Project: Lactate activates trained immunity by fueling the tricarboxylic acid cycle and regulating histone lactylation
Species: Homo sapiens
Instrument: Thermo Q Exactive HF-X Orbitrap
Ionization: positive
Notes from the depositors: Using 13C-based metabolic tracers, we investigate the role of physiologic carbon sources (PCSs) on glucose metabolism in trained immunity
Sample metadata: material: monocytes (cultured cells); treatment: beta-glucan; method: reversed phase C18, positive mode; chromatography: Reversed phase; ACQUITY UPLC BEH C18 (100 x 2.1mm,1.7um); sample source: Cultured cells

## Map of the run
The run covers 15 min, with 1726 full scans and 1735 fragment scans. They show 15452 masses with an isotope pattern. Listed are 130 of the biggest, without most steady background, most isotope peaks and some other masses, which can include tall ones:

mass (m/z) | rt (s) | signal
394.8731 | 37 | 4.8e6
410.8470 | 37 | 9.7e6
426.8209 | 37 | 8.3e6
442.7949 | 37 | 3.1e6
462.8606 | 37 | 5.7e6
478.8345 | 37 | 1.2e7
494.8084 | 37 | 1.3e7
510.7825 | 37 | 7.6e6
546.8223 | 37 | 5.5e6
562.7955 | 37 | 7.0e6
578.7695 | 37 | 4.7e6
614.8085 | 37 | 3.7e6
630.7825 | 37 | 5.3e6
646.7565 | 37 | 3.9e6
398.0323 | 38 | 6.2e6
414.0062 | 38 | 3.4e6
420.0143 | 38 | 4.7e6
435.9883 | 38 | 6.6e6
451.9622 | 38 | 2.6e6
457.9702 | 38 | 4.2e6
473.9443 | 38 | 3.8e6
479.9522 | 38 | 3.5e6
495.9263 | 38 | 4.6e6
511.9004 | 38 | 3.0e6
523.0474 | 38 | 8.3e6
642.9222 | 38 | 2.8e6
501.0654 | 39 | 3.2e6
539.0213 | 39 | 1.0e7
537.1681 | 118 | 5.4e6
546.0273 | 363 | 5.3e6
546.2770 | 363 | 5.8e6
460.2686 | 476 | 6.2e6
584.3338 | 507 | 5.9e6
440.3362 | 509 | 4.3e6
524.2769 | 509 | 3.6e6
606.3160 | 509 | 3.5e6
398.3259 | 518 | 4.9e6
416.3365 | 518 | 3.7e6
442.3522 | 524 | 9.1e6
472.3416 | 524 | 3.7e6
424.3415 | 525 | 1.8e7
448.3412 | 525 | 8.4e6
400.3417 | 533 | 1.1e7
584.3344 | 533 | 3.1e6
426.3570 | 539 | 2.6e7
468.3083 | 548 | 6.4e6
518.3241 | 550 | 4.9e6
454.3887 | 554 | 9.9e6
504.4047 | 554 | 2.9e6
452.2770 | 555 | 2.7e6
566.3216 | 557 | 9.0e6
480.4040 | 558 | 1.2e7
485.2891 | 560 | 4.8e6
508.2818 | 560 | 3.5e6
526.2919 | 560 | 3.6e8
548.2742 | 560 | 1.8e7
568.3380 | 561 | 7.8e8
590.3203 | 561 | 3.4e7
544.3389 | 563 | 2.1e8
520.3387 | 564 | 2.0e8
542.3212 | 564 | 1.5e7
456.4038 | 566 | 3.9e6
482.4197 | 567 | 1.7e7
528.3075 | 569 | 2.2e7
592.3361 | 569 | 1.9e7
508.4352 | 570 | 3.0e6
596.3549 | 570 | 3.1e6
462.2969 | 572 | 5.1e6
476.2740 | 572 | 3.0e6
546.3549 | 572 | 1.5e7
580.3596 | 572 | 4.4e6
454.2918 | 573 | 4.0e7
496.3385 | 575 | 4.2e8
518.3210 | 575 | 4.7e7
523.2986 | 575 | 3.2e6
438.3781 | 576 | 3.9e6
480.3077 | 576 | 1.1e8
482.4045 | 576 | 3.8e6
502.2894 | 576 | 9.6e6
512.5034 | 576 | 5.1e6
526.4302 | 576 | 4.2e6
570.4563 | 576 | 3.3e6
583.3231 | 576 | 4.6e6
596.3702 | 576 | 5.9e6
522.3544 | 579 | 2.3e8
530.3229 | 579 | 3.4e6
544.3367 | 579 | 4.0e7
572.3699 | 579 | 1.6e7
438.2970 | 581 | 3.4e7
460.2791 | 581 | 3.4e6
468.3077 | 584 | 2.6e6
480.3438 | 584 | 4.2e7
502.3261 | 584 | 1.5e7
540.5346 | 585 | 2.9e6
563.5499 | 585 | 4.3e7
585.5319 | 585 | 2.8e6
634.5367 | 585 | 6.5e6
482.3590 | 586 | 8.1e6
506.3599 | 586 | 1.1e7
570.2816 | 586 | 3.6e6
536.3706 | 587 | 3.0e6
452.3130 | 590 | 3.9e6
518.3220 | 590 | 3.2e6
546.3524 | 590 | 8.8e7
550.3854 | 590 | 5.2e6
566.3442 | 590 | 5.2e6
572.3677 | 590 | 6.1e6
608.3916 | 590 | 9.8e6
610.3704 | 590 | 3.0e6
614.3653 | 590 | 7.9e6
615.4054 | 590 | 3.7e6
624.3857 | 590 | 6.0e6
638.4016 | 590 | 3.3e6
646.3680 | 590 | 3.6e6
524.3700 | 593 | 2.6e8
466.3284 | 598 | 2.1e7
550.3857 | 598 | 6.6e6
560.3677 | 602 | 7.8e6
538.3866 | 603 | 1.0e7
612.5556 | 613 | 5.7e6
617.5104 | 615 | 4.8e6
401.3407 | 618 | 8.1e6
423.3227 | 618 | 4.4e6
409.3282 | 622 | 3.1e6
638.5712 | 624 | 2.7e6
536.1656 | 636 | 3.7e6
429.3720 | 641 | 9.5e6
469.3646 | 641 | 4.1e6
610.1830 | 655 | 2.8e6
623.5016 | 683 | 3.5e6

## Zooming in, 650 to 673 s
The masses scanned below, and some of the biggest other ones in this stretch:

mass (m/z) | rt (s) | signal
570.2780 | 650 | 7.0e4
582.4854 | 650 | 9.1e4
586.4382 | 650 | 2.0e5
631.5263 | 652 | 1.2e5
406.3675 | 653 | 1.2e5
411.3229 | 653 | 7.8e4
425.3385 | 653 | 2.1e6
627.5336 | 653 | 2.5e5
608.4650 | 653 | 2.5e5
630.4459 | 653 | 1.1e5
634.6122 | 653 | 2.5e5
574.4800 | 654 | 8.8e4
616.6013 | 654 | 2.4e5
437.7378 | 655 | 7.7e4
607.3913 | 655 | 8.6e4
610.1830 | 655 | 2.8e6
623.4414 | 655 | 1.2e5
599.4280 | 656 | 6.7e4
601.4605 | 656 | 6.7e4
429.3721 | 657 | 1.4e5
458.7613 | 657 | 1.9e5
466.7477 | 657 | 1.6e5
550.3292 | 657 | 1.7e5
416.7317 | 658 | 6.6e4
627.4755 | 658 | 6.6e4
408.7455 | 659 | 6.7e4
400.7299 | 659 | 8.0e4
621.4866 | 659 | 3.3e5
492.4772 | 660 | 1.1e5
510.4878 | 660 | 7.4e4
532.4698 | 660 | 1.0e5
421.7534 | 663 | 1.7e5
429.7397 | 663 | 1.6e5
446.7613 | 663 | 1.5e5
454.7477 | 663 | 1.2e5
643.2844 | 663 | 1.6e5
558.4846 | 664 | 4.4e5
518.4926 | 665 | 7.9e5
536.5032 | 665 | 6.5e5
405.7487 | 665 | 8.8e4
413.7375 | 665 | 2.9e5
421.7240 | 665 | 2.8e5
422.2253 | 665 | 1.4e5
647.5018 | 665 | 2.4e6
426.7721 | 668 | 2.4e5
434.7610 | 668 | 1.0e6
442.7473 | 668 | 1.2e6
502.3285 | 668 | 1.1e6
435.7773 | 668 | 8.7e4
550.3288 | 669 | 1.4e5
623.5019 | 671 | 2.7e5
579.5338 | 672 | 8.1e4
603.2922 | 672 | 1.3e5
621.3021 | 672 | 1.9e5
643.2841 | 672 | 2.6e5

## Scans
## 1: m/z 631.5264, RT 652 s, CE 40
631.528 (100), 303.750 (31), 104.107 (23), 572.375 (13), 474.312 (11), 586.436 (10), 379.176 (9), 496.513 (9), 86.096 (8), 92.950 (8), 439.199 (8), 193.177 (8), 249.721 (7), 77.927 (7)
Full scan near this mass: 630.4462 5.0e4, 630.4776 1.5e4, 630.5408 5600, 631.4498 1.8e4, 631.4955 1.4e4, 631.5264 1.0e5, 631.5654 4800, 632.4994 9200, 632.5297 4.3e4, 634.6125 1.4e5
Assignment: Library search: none. No formula scored well. Small ions: 104.107 C5H14NO+, 86.096 C5H12N+.

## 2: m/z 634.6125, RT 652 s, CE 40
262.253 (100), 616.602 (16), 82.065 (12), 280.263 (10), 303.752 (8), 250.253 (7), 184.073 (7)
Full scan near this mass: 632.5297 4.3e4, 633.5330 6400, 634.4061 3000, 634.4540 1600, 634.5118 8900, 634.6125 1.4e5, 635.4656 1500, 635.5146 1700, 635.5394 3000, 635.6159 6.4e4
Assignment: Tentatively the lipid Cer 41:2;O2 (C41H79NO3, [M+H]+).
Annotated peaks:
- m/z 82.065 C5H8N+
- m/z 250.253 C17H32N+
- m/z 262.253 C18H32N+
- m/z 280.263 C18H34NO+
- m/z 616.602 C41H78NO2+ (H2O lost)

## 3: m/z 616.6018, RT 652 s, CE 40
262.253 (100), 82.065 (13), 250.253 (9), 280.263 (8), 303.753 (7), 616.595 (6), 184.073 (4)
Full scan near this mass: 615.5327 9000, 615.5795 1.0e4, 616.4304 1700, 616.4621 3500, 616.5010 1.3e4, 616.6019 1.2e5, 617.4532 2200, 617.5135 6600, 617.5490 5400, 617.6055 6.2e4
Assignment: Comes out with scan 2, and together they fit one molecule, C41H79NO3, as [M+H]+ there and [M+H-H2O]+ here. Tentatively the lipid Cer 41:2;O2 (C41H79NO3, [M+H-H2O]+).
Annotated peaks:
- m/z 82.065 C5H8N+
- m/z 250.253 C17H32N+
- m/z 262.253 C18H32N+
- m/z 280.263 C18H34NO+

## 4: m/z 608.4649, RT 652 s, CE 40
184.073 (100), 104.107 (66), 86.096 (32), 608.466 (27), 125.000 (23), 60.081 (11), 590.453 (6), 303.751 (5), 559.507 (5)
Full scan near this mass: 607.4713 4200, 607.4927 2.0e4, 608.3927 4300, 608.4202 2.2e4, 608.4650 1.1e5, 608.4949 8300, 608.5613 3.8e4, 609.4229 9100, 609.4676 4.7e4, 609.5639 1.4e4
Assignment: LPC 24:0, C32H66NO7P, [M+H]+; lysophosphatidylcholine by its class-specific fragments.
Annotated peaks:
- m/z 60.081 C3H10N+
- m/z 86.096 C5H12N+
- m/z 104.107 C5H14NO+
- m/z 125.000 C2H6O4P+
- m/z 590.453 C32H65NO6P+ (H2O lost)
- m/z 608.466 precursor

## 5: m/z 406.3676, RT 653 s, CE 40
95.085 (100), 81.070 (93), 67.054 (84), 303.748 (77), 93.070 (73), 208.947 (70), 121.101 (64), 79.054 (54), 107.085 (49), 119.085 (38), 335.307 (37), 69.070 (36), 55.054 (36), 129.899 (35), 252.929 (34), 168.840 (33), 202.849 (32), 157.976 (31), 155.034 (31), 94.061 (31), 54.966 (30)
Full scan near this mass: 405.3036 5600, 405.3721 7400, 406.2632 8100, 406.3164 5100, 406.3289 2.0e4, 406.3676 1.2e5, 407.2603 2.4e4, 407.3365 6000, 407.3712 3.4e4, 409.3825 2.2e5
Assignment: Best ion formula, uncertain: C26H48NO2+.
Annotated peaks:
- m/z 55.054 C4H7+
- m/z 67.054 C5H7+
- m/z 69.070 C5H9+
- m/z 79.054 C6H7+
- m/z 81.070 C6H9+
- m/z 93.070 C7H9+
- m/z 95.085 C7H11+
- m/z 107.085 C8H11+
- m/z 119.085 C9H11+
- m/z 121.101 C9H13+

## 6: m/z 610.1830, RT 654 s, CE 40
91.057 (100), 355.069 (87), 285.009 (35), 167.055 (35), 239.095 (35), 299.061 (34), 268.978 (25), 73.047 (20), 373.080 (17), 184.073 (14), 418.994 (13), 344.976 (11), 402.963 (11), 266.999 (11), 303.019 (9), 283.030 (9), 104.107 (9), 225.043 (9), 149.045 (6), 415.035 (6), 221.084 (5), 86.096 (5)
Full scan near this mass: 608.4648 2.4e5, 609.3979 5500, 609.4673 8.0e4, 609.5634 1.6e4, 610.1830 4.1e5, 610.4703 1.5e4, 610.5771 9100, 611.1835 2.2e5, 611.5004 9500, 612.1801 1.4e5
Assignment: Likely siloxane background ion.

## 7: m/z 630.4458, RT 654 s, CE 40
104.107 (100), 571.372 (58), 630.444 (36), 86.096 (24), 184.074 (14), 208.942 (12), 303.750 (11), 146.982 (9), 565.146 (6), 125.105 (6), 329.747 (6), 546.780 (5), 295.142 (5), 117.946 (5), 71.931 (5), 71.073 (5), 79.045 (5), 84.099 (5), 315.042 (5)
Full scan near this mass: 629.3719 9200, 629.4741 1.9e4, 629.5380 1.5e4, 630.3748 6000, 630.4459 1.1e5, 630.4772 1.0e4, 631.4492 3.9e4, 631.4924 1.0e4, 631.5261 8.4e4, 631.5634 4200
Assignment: Comes out with scan 4, and the two masses fit one molecule, C32H66NO7P, as [M+H]+ there and [M+Na]+ here. Tentatively the lipid LPC 24:0 (C32H66NO7P, [M+Na]+).
Annotated peaks:
- m/z 86.096 C5H12N+
- m/z 104.107 C5H14NO+
- m/z 146.982 C2H5NaO4P+
- m/z 571.372 C29H57NaO7P+ (C3H9N lost)
- m/z 630.444 precursor

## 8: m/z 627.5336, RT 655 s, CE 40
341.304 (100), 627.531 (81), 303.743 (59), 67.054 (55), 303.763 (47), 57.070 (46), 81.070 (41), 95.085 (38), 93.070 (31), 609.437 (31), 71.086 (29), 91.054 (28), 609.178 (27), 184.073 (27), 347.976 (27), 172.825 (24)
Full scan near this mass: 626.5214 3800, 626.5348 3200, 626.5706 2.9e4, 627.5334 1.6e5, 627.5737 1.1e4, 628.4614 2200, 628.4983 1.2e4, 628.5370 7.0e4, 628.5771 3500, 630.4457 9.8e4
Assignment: Best ion formula, uncertain: C41H71O4+.
Annotated peaks:
- m/z 57.070 C4H9+
- m/z 67.054 C5H7+
- m/z 71.086 C5H11+
- m/z 81.070 C6H9+
- m/z 91.054 C7H7+
- m/z 93.070 C7H9+
- m/z 95.085 C7H11+
- m/z 341.304 C21H41O3+
- m/z 627.531 precursor

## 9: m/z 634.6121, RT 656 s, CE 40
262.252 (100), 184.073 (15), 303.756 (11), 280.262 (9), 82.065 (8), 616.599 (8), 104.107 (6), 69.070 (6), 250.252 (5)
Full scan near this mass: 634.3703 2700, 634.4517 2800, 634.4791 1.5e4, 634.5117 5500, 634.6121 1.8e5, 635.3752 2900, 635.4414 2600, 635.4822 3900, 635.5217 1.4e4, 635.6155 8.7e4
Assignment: Tentatively the lipid Cer 41:2;O2 (C41H79NO3, [M+H]+).
Annotated peaks:
- m/z 69.070 C5H9+
- m/z 82.065 C5H8N+
- m/z 104.107 C5H14NO+
- m/z 250.252 C17H32N+
- m/z 262.252 C18H32N+
- m/z 280.262 C18H34NO+

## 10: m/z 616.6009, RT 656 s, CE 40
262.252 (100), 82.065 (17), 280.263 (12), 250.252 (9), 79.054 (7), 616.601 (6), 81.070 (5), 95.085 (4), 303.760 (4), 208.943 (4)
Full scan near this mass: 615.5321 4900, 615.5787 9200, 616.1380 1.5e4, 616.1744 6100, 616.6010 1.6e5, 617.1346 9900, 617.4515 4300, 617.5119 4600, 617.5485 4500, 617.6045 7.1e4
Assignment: Appears at about the same time as scan 2, and together they fit one molecule, C41H79NO3, as [M+H]+ there and [M+H-H2O]+ here. Tentatively the lipid Cer 41:2;O2 (C41H79NO3, [M+H-H2O]+).
Annotated peaks:
- m/z 79.054 C6H7+
- m/z 81.070 C6H9+
- m/z 82.065 C5H8N+
- m/z 95.085 C7H11+
- m/z 250.252 C17H32N+
- m/z 262.252 C18H32N+
- m/z 280.263 C18H34NO+
- m/z 616.601 precursor

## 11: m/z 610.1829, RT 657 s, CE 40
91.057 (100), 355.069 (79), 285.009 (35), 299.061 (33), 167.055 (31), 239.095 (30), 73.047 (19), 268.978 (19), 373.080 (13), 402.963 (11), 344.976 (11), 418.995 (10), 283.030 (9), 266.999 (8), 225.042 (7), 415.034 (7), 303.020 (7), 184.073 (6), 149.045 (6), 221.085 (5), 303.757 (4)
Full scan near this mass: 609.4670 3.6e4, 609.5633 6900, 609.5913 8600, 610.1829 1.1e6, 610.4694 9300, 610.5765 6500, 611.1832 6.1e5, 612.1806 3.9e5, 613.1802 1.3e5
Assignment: Likely siloxane background ion.

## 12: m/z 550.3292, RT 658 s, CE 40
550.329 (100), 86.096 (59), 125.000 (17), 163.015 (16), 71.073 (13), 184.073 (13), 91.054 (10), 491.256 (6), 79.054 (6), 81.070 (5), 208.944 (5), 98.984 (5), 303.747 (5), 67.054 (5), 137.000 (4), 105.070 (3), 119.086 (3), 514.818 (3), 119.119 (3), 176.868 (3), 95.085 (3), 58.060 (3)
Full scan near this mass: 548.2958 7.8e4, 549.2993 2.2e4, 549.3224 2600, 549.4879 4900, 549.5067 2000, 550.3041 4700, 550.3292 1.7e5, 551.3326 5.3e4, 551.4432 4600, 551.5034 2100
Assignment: Best ion formula, uncertain: C30H49NO6P+.
Ranked candidates for C30H49NO6P [M]+:
- CCC=CCC=CCC=CCC=CCC=CCC=CCCC(=O)OCC1COP(=O)(OCC[N+](C)(C)C)O1 (in silico), p=9%
- none of these, p=91%
Annotated peaks:
- m/z 67.054 C5H7+
- m/z 79.054 C6H7+
- m/z 81.070 C6H9+
- m/z 86.096 C5H12N+
- m/z 91.054 C7H7+
- m/z 95.085 C7H11+
- m/z 98.984 H4O4P+
- m/z 105.070 C8H9+
- m/z 119.086 C9H11+
- m/z 125.000 C2H6O4P+
- m/z 137.000 C3H6O4P+
- m/z 163.015 C5H8O4P+
- m/z 491.256 C27H40O6P+ (C3H9N lost)
- m/z 550.329 precursor

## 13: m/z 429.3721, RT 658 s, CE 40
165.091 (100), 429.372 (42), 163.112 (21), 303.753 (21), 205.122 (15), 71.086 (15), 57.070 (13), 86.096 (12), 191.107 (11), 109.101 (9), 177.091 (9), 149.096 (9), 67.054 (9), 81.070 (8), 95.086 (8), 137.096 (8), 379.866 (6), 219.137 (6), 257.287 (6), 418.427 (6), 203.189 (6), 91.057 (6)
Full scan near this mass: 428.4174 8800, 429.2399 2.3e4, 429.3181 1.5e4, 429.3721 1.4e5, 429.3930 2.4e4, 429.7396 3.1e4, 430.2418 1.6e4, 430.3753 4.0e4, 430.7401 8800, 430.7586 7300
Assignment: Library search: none. No formula scored well. Small ions: 163.112 C11H15O+, 149.096 C10H13O+, 137.096 C9H13O+, 109.101 C8H13+, 95.086 C7H11+, 86.096 C5H12N+, 81.070 C6H9+, 71.086 C5H11+, 67.054 C5H7+, 57.070 C4H9+.

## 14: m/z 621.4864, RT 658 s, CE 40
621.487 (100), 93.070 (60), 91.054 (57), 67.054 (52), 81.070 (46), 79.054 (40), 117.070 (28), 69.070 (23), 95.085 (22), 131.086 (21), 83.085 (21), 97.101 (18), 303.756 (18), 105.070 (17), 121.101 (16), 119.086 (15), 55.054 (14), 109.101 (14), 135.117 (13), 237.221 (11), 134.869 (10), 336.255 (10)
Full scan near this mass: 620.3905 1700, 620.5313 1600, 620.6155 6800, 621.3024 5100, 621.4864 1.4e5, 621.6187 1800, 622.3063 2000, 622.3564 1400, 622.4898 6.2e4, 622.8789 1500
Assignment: Best ion formula, uncertain: C41H65O4+.
Annotated peaks:
- m/z 55.054 C4H7+
- m/z 67.054 C5H7+
- m/z 69.070 C5H9+
- m/z 79.054 C6H7+
- m/z 81.070 C6H9+
- m/z 83.085 C6H11+
- m/z 91.054 C7H7+
- m/z 93.070 C7H9+
- m/z 95.085 C7H11+
- m/z 97.101 C7H13+
- m/z 105.070 C8H9+
- m/z 109.101 C8H13+
- m/z 117.070 C9H9+
- m/z 119.086 C9H11+
- m/z 121.101 C9H13+
- m/z 131.086 C10H11+
- m/z 135.117 C10H15+
- m/z 237.221 C16H29O+
- m/z 621.487 precursor

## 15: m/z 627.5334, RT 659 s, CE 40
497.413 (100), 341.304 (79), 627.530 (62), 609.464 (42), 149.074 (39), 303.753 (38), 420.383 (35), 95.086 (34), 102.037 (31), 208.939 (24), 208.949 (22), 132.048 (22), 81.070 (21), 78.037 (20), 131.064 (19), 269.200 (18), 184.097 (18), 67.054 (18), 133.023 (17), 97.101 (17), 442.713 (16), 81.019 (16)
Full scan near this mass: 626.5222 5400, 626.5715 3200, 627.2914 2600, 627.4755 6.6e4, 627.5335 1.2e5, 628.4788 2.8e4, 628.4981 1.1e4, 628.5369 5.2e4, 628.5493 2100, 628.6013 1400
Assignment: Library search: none. No formula scored well. Small ions: 97.101 C7H13+, 95.086 C7H11+, 81.070 C6H9+, 67.054 C5H7+.

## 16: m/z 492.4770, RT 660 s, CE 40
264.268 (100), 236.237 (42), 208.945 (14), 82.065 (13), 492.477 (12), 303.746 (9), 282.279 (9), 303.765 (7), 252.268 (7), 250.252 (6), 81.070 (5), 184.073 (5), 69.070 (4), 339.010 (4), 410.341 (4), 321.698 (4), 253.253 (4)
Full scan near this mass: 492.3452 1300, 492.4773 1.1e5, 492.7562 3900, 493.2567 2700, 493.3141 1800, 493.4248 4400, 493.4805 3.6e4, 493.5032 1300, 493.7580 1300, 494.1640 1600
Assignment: Lipid: Cer 32:1;O2 (C32H63NO3, [M+H-H2O]+). Only the total of carbons and double bonds is known.
Annotated peaks:
- m/z 69.070 C5H9+
- m/z 81.070 C6H9+
- m/z 82.065 C5H8N+
- m/z 236.237 C16H30N+
- m/z 250.252 C17H32N+
- m/z 252.268 C17H34N+
- m/z 253.253 C17H33O+
- m/z 264.268 C18H34N+
- m/z 282.279 C18H36NO+
- m/z 492.477 precursor

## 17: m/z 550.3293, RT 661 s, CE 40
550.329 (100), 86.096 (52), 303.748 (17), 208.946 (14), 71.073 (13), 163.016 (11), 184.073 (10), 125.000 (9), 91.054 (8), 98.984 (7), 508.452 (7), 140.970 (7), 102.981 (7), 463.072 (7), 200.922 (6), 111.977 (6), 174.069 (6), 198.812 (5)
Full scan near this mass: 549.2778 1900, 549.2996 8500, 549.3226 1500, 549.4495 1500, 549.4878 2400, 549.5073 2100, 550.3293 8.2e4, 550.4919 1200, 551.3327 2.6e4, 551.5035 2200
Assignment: Tentatively the lipid LPC 22:6 (C30H50NO7P, [M+H-H2O]+).
Annotated peaks:
- m/z 86.096 C5H12N+
- m/z 91.054 C7H7+
- m/z 98.984 H4O4P+
- m/z 125.000 C2H6O4P+
- m/z 163.016 C5H8O4P+
- m/z 550.329 precursor

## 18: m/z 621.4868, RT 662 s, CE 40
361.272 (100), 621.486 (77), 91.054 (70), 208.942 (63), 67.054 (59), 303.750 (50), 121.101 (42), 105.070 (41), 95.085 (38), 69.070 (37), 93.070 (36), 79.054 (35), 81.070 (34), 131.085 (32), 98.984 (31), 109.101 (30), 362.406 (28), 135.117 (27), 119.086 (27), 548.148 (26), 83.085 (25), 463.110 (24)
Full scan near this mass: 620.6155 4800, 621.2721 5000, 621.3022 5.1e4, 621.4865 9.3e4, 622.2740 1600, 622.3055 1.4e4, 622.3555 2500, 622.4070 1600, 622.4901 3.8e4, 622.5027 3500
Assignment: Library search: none. No formula scored well. Small ions: 135.117 C10H15+, 131.085 C10H11+, 121.101 C9H13+, 119.086 C9H11+, 109.101 C8H13+, 105.070 C8H9+, 95.085 C7H11+, 93.070 C7H9+, 91.054 C7H7+, 83.085 C6H11+, 81.070 C6H9+, 79.054 C6H7+, 69.070 C5H9+, 67.054 C5H7+.

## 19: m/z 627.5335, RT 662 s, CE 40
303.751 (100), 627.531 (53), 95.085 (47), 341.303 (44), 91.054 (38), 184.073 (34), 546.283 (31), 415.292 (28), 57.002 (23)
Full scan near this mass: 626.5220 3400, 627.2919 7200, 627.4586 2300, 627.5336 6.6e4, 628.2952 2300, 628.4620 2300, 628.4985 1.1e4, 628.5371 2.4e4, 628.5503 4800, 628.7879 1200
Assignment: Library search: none. No formula scored well. Small ions: 95.085 C7H11+, 91.054 C7H7+.

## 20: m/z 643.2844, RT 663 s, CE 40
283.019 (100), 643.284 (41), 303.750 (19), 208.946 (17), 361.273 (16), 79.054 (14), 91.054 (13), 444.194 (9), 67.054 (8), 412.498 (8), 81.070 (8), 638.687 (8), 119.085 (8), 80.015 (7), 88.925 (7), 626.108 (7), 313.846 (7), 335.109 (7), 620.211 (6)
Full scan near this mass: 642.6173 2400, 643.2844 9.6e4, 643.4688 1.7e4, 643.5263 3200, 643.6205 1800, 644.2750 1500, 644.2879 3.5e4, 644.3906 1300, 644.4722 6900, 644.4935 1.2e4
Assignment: Tentatively the lipid LPI 20:4 (C29H49O12P, [M+Na]+). This ion alone may not settle the call.
Annotated peaks:
- m/z 67.054 C5H7+
- m/z 79.054 C6H7+
- m/z 81.070 C6H9+
- m/z 91.054 C7H7+
- m/z 119.085 C9H11+
- m/z 208.946 C2H3NaO8P+
- m/z 283.019 C6H13NaO9P+
- m/z 361.273 C23H37O3+
- m/z 643.284 precursor

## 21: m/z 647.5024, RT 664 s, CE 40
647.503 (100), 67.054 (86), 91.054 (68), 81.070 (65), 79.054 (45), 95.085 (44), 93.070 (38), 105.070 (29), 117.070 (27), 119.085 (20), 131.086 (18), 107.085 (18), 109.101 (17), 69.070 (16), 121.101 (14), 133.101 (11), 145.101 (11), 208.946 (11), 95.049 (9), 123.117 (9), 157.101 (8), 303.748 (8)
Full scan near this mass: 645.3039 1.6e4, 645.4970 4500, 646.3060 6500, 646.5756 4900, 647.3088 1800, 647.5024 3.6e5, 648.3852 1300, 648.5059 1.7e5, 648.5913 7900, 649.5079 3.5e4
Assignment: Likely formula C43H68O5 ([M+H-H2O]+, ion C43H67O4+).
Annotated peaks:
- m/z 67.054 C5H7+
- m/z 69.070 C5H9+
- m/z 79.054 C6H7+
- m/z 81.070 C6H9+
- m/z 91.054 C7H7+
- m/z 93.070 C7H9+
- m/z 95.049 C6H7O+
- m/z 95.085 C7H11+
- m/z 105.070 C8H9+
- m/z 107.085 C8H11+
- m/z 109.101 C8H13+
- m/z 117.070 C9H9+
- m/z 119.085 C9H11+
- m/z 121.101 C9H13+
- m/z 123.117 C9H15+
- m/z 131.086 C10H11+
- m/z 133.101 C10H13+
- m/z 145.101 C11H13+
- m/z 157.101 C12H13+
- m/z 647.503 precursor

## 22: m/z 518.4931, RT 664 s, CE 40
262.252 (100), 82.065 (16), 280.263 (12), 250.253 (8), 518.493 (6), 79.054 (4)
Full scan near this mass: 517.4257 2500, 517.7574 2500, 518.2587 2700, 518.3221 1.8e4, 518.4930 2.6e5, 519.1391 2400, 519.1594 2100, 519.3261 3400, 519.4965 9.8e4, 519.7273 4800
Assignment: Tentatively the lipid Cer 34:2;O2 (C34H65NO3, [M+H-H2O]+).
Annotated peaks:
- m/z 79.054 C6H7+
- m/z 82.065 C5H8N+
- m/z 250.253 C17H32N+
- m/z 262.252 C18H32N+
- m/z 280.263 C18H34NO+
- m/z 518.493 precursor

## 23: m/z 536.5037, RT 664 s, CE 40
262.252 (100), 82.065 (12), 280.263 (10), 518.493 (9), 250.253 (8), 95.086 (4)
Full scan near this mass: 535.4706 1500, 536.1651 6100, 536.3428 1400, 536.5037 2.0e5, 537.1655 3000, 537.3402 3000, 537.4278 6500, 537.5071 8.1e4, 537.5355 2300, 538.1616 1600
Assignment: Elutes with scan 22, and the two masses fit one molecule, C34H65NO3, as [M+H-H2O]+ there and [M+H]+ here. Tentatively the lipid Cer 34:2;O2 (C34H65NO3, [M+H]+).
Annotated peaks:
- m/z 82.065 C5H8N+
- m/z 95.086 C7H11+
- m/z 250.253 C17H32N+
- m/z 262.252 C18H32N+
- m/z 280.263 C18H34NO+
- m/z 518.493 C34H64NO2+ (H2O lost)

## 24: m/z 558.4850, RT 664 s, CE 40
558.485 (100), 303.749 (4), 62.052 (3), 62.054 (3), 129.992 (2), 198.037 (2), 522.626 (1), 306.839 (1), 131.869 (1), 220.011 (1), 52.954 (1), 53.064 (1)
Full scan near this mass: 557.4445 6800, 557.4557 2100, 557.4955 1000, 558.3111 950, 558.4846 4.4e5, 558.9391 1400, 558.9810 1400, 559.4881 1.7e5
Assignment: Ion formula C34H65NNaO3+; adduct and structure open. This ion alone may not settle the call.

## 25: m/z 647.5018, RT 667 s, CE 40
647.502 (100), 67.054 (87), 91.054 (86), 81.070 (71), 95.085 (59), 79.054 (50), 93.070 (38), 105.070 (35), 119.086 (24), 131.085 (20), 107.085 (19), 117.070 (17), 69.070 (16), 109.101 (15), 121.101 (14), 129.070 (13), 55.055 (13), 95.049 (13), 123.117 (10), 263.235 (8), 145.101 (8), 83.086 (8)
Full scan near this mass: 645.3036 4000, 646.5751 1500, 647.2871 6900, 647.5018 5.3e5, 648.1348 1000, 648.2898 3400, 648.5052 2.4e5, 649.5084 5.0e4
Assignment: Likely formula C43H68O5 ([M+H-H2O]+, ion C43H67O4+).
Annotated peaks:
- m/z 55.055 C4H7+
- m/z 67.054 C5H7+
- m/z 69.070 C5H9+
- m/z 79.054 C6H7+
- m/z 81.070 C6H9+
- m/z 83.086 C6H11+
- m/z 91.054 C7H7+
- m/z 93.070 C7H9+
- m/z 95.049 C6H7O+
- m/z 95.085 C7H11+
- m/z 105.070 C8H9+
- m/z 107.085 C8H11+
- m/z 109.101 C8H13+
- m/z 117.070 C9H9+
- m/z 119.086 C9H11+
- m/z 121.101 C9H13+
- m/z 123.117 C9H15+
- m/z 129.070 C10H9+
- m/z 131.085 C10H11+
- m/z 145.101 C11H13+
- m/z 647.502 precursor

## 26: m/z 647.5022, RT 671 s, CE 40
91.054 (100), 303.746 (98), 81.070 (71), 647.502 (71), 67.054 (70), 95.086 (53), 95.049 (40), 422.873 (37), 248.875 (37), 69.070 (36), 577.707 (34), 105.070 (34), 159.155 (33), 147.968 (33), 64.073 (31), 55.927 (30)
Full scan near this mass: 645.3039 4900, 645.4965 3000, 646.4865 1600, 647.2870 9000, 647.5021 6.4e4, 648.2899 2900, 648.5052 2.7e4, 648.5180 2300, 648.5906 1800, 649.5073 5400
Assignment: Likely formula C43H68O5 ([M+H-H2O]+, ion C43H67O4+). A better scan would help confirm this.
Annotated peaks:
- m/z 67.054 C5H7+
- m/z 69.070 C5H9+
- m/z 81.070 C6H9+
- m/z 91.054 C7H7+
- m/z 95.049 C6H7O+
- m/z 95.086 C7H11+
- m/z 105.070 C8H9+
- m/z 647.502 precursor

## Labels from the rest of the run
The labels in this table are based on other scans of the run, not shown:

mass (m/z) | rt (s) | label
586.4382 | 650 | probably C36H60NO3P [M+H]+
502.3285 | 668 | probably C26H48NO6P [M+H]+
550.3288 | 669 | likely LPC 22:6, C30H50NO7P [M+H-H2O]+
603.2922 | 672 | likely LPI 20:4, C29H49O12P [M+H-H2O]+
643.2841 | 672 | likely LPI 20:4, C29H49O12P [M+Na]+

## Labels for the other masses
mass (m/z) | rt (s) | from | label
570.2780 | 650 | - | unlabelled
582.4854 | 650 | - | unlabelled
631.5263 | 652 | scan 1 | unlabelled
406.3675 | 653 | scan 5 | tentatively C26H48NO2+
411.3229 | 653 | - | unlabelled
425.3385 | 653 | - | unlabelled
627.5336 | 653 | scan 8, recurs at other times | tentatively C41H71O4+ (perhaps background, or a peak's tail)
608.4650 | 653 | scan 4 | LPC 24:0, C32H66NO7P [M+H]+
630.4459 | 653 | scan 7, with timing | probably [M+Na]+ of the molecule that gives 608.4650 (LPC 24:0)
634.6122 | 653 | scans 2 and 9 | tentatively Cer 41:2;O2, C41H79NO3 [M+H]+
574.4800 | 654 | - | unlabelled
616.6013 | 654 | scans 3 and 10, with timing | probably [M+H-H2O]+ of the molecule that gives 634.6122 (tentatively Cer 41:2;O2)
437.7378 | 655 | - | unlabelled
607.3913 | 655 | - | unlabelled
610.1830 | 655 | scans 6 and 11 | probably a siloxane background ion
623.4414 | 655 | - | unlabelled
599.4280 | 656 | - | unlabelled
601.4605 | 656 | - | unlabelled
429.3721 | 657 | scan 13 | unlabelled
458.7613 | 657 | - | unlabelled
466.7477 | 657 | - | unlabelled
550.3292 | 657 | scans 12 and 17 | tentatively LPC 22:6, C30H50NO7P [M+H-H2O]+
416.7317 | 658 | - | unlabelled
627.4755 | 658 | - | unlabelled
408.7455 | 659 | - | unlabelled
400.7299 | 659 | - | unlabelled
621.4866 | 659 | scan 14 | tentatively C41H65O4+
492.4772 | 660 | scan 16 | Cer 32:1;O2, C32H63NO3 [M+H-H2O]+
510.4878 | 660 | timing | probably [M+H]+ of the molecule that gives 492.4772 (Cer 32:1;O2)
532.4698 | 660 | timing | probably [M+Na]+ of the molecule that gives 492.4772 (Cer 32:1;O2)
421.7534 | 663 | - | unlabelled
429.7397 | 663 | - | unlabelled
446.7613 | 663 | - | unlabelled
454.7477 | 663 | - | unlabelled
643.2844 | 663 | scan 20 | tentatively LPI 20:4, C29H49O12P [M+Na]+
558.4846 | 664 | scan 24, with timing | probably [M+Na]+ of the molecule that gives 536.5032 (tentatively Cer 34:2;O2)
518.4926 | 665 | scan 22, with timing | probably [M+H-H2O]+ of the molecule that gives 536.5032 (tentatively Cer 34:2;O2)
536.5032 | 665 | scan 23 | tentatively Cer 34:2;O2, C34H65NO3 [M+H]+
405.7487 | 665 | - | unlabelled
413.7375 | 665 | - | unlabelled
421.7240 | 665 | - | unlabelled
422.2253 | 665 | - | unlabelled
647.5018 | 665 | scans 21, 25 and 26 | probably C43H68O5 [M+H-H2O]+
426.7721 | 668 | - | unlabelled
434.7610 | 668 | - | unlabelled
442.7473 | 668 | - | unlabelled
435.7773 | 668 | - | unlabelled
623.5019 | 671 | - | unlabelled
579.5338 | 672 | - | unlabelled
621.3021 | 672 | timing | probably [M+H]+ of the molecule that gives 643.2841 (likely LPI 20:4)

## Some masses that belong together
- At 653 s, 2 masses probably come from one molecule, LPC 24:0 (C32H66NO7P): 608.4650 [M+H]+ and 630.4459 [M+Na]+.
- At 653 s, 2 masses probably come from one molecule, tentatively Cer 41:2;O2 (C41H79NO3): 634.6122 [M+H]+ and 616.6013 [M+H-H2O]+.
- At 660 s, 3 masses probably come from one molecule, Cer 32:1;O2 (C32H63NO3): 492.4772 [M+H-H2O]+, 510.4878 [M+H]+ and 532.4698 [M+Na]+.
- At 665 s, 3 masses probably come from one molecule, tentatively Cer 34:2;O2 (C34H65NO3): 536.5032 [M+H]+, 558.4846 [M+Na]+ and 518.4926 [M+H-H2O]+.
- At 672 s, 2 masses probably come from one molecule, likely LPI 20:4 (C29H49O12P): 643.2841 [M+Na]+ and 621.3021 [M+H]+.